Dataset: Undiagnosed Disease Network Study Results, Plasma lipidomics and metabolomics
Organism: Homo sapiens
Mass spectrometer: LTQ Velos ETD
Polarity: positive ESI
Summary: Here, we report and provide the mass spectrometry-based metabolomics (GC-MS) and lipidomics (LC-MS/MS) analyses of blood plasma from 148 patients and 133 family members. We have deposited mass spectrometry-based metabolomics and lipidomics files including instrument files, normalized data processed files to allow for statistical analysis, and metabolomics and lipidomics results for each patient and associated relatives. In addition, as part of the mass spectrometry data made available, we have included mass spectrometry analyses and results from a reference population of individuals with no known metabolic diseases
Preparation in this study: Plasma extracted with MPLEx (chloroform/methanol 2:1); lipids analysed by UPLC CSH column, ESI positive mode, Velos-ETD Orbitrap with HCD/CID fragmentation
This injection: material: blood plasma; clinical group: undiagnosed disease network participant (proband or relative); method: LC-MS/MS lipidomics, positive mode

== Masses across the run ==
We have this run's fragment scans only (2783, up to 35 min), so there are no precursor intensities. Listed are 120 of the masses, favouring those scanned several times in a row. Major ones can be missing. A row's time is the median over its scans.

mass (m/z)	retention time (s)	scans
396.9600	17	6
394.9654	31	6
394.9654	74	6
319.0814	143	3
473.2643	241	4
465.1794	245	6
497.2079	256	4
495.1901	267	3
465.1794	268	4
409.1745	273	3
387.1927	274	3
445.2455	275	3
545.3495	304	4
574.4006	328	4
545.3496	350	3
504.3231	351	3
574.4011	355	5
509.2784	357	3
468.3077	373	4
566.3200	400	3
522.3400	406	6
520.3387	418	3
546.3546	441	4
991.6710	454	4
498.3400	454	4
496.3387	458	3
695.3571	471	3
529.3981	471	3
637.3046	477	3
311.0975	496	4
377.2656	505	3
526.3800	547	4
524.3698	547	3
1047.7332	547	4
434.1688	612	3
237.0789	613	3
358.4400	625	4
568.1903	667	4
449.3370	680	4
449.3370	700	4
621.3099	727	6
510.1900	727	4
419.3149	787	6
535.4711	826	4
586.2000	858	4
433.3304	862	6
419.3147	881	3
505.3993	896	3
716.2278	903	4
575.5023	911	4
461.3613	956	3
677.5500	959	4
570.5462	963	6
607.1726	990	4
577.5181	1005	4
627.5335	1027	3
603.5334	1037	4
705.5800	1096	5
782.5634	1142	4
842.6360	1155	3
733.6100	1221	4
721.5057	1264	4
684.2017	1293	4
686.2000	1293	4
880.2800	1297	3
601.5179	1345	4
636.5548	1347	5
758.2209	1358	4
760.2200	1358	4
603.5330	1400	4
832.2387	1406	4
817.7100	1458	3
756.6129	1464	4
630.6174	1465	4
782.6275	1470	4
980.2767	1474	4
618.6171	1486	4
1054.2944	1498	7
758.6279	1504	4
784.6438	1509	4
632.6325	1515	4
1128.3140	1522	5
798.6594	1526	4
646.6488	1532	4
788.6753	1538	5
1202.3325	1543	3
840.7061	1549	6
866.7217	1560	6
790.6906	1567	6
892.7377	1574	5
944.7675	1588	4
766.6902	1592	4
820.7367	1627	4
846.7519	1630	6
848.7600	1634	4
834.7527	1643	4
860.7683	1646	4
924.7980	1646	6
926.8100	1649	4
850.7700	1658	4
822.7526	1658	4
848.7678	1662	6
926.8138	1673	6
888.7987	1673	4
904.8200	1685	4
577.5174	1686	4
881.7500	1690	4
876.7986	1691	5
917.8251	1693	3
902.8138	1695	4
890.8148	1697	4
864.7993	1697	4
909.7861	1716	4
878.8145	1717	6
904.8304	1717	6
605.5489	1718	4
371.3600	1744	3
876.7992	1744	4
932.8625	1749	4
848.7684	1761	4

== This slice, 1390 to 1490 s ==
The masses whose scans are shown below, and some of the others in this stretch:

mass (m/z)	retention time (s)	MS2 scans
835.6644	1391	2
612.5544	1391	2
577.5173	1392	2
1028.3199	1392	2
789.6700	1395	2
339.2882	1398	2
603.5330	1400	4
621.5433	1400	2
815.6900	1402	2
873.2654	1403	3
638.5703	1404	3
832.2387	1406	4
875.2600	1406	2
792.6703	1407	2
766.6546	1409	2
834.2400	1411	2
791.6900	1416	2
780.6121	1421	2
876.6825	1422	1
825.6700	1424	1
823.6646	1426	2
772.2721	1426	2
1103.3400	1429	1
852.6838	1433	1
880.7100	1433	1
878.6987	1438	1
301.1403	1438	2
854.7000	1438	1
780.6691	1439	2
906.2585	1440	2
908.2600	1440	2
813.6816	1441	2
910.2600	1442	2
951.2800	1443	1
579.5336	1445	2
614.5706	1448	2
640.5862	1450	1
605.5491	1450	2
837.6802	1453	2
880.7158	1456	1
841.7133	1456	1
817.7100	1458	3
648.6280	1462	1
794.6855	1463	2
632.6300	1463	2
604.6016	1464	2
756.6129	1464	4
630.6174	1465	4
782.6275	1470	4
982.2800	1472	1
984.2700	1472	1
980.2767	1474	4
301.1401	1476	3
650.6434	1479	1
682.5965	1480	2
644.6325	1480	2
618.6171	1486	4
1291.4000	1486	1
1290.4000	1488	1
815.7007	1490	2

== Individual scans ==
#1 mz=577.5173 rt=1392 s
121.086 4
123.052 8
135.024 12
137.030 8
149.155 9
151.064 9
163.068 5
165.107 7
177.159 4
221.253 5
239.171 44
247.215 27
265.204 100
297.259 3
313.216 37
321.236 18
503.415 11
Composition C37H69O4+; not identified further. A better scan would help confirm this. Much of the strong signal is not assigned to this ion.

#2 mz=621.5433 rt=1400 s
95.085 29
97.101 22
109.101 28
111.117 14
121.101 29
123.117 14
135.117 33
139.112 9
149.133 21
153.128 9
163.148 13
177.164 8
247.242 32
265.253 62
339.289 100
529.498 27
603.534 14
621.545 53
Ion formula probably C39H73O5+.
Assigned peaks: 621.545 = C39H73O5+ precursor | 603.534 = C39H71O4+ (loss of H2O) | 529.498 = C36H65O2+ (loss of C3H8O3) | 339.289 = C21H39O3+ | 265.253 = C18H33O+ | 247.242 = C18H31+ | 177.164 = C13H21+ | 163.148 = C12H19+ | 153.128 = C10H17O+ | 149.133 = C11H17+ | 139.112 = C9H15O+ | 135.117 = C10H15+ | 123.117 = C9H15+ | 121.101 = C9H13+ | 111.117 = C8H15+ | 109.101 = C8H13+ | 97.101 = C7H13+ | 95.085 = C7H11+

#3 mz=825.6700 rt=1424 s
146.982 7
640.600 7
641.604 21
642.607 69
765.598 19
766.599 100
Ion formula probably C46H93N2NaO6P+. The selected precursor is its M+2 isotope peak. Confidence 0.73.

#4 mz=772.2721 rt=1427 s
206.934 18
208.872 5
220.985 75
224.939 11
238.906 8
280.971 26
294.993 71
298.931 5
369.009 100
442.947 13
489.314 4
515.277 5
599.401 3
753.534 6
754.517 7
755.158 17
Reads as siloxane background ion. A better scan would help confirm this. Confidence 0.93.

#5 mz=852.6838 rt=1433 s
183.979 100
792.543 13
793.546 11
Probably PC O-42:4, C50H94NO7P, as [M+H]+. A better scan would help confirm this. Confidence 0.75.

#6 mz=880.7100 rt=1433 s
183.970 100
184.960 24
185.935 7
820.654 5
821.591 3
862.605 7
Ion formula probably C52H99NO7P+. A better scan would help confirm this. Much of the strong signal is not assigned to this ion.

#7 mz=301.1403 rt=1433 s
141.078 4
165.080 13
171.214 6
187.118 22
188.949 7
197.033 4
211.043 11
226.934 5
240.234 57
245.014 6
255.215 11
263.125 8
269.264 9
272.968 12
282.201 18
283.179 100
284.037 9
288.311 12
Composition C16H22NaO4+; not identified further. This ion alone may not settle the call. Much of the strong signal is not assigned to this ion.

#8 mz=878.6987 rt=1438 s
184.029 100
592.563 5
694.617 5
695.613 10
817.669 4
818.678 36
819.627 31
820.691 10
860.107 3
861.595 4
Probably PC O-44:5, C52H96NO7P, as [M+H]+. A better scan would help confirm this. Confidence 0.73.
Assigned peaks: 820.691 = C50H95NO5P+ (loss of C2H2O2) | 819.627 = C49H88O7P+ (loss of C3H9N) | 818.678 = C50H93NO5P+ (loss of C2H4O2) | 695.613 = C50H79O+ | 184.029 = C8H9O3P+•

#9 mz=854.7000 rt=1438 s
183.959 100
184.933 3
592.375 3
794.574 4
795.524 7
Ion formula probably C50H97NO7P+. A better scan would help confirm this. Much of the strong signal is not assigned to this ion.

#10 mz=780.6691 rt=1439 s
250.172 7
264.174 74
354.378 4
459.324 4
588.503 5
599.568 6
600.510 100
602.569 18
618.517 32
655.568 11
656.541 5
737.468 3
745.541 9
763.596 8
Composition C47H90NO7+; not identified further. A better scan would help confirm this.

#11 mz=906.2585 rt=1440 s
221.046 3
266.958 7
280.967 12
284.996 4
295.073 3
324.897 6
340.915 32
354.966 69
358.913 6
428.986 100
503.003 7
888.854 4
Reads as siloxane background ion. A better scan would help confirm this. Confidence 0.93.

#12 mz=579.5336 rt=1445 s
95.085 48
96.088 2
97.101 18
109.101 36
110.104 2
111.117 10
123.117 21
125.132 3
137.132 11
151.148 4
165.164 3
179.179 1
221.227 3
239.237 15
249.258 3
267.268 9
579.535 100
Ion formula probably C37H71O4+.
Assigned peaks: 579.535 = C37H71O4+ precursor | 267.268 = C18H35O+ | 249.258 = C18H33+ | 239.237 = C16H31O+ | 221.227 = C16H29+ | 165.164 = C12H21+ | 151.148 = C11H19+ | 137.132 = C10H17+ | 125.132 = C9H17+ | 123.117 = C9H15+ | 111.117 = C8H15+ | 109.101 = C8H13+ | 97.101 = C7H13+ | 95.085 = C7H11+

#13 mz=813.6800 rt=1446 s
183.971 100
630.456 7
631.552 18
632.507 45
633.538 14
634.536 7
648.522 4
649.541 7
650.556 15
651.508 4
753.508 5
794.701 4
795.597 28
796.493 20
Ion formula probably C47H94N2O6P+. A better scan would help confirm this. Much of the strong signal is not assigned to this ion.

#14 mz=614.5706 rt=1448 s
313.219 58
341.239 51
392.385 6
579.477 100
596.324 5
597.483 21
Ion formula probably C37H76NO5+. A better scan would help confirm this. Much of the strong signal is not assigned to this ion.

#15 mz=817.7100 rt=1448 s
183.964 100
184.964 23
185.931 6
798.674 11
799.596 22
Ion formula probably C47H98N2O6P+. A better scan would help confirm this. Much of the strong signal is not assigned to this ion.

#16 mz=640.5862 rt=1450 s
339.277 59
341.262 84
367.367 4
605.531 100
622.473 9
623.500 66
Ion formula probably C39H78NO5+. Much of the strong signal is not assigned to this ion.

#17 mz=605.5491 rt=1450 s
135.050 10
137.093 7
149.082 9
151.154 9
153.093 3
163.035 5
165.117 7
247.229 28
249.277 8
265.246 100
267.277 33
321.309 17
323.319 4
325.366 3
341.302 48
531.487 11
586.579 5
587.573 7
Ion formula probably C39H73O4+. Much of the strong signal is not assigned to this ion.

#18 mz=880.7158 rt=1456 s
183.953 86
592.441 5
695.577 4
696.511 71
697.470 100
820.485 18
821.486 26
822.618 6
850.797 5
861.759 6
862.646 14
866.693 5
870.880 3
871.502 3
Ion formula probably C52H99NO7P+. A better scan would help confirm this. Much of the strong signal is not assigned to this ion.

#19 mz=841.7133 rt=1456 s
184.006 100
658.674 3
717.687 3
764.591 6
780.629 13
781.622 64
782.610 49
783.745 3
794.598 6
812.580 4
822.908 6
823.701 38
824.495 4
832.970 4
Composition C49H98N2O6P+; not identified further. A better scan would help confirm this.

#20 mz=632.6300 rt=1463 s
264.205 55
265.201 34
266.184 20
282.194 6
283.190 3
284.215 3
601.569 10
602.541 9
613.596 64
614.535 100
Composition C42H82NO2+; not identified further. A better scan would help confirm this. Much of the strong signal is not assigned to this ion.

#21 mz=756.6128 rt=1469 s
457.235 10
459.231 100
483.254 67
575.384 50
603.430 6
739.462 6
Composition C47H82NO6+; not identified further. A better scan would help confirm this. Much of the strong signal is not assigned to this ion.

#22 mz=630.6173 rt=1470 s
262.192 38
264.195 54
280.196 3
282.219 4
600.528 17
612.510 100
Composition C42H80NO2+; not identified further. A better scan would help confirm this. Much of the strong signal is not assigned to this ion.

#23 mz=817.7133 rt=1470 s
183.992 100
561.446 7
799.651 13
Composition C47H98N2O6P+; not identified further. A better scan would help confirm this.

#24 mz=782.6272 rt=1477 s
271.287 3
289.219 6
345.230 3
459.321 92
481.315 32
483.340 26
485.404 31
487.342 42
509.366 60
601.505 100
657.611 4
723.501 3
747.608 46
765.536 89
Composition C49H84NO6+; not identified further. A better scan would help confirm this.

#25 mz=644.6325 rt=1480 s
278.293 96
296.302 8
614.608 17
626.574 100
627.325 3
Composition C43H82NO2+; not identified further. A better scan would help confirm this. Much of the strong signal is not assigned to this ion.

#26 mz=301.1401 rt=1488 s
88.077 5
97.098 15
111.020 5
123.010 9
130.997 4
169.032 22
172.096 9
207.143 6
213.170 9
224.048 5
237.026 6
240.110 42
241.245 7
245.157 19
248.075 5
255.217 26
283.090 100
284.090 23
Composition C16H22NaO4+; not identified further. This ion alone may not settle the call. Much of the strong signal is not assigned to this ion.

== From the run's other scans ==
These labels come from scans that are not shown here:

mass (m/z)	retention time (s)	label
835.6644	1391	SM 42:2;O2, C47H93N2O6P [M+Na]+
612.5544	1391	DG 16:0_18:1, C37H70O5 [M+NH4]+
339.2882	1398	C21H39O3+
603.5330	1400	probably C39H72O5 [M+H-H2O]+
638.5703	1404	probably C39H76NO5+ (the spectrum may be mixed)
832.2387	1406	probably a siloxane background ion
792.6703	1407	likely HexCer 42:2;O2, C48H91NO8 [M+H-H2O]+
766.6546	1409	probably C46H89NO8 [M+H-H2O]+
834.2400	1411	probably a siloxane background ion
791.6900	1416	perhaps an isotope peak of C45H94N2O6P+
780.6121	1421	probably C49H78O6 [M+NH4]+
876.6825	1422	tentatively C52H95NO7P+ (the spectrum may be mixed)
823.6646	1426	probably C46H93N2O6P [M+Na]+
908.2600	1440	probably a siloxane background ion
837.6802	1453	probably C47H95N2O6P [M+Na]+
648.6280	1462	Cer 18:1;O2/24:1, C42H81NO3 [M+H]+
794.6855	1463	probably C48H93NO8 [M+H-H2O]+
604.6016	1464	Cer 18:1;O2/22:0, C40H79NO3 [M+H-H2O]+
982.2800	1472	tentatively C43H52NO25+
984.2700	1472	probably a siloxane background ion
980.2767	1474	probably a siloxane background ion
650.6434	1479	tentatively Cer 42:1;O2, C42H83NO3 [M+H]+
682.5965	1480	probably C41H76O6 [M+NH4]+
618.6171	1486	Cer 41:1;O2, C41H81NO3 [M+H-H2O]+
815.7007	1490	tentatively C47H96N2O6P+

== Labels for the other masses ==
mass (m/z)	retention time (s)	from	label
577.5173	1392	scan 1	probably C37H69O4+ (the spectrum may be mixed)
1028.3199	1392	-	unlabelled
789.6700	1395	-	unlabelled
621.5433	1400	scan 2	tentatively C39H73O5+
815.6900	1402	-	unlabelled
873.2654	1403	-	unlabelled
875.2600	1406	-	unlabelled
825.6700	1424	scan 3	perhaps an isotope peak of C46H93N2NaO6P+
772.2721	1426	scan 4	probably a siloxane background ion
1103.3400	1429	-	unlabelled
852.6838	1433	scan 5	likely PC O-42:4, C50H94NO7P [M+H]+
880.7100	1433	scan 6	tentatively C52H99NO7P+ (the spectrum may be mixed)
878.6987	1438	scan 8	likely PC O-44:5, C52H96NO7P [M+H]+
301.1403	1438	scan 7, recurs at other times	probably C16H22NaO4+ (the spectrum may be mixed) (perhaps background, or a peak's tail)
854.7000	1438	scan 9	tentatively C50H97NO7P+ (the spectrum may be mixed)
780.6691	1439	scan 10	probably C47H90NO7+
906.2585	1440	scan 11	probably a siloxane background ion
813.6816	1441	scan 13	tentatively C47H94N2O6P+ (the spectrum may be mixed)
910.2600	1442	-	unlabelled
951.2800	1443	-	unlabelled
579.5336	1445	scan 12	tentatively C37H71O4+
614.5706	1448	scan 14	tentatively C37H76NO5+ (the spectrum may be mixed)
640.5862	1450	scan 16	tentatively C39H78NO5+ (the spectrum may be mixed)
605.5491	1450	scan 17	tentatively C39H73O4+ (the spectrum may be mixed)
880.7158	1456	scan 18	tentatively C52H99NO7P+ (the spectrum may be mixed)
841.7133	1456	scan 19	probably C49H98N2O6P+
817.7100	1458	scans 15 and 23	tentatively C47H98N2O6P+ (the spectrum may be mixed)
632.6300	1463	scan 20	probably C42H82NO2+ (the spectrum may be mixed)
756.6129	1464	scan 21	probably C47H82NO6+ (the spectrum may be mixed)
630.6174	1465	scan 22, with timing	probably [M+H-H2O]+ of the molecule that gives 648.6280 (Cer 18:1;O2/24:1)
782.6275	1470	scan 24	probably C49H84NO6+
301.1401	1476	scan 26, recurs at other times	probably C16H22NaO4+ (the spectrum may be mixed) (perhaps background, or a peak's tail)
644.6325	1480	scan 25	probably C43H82NO2+ (the spectrum may be mixed)
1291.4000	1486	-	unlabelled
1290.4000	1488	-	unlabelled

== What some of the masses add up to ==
- At 1462 s, 2 masses probably come from one molecule, Cer 18:1;O2/24:1 (C42H81NO3): 648.6280 [M+H]+ and 630.6174 [M+H-H2O]+.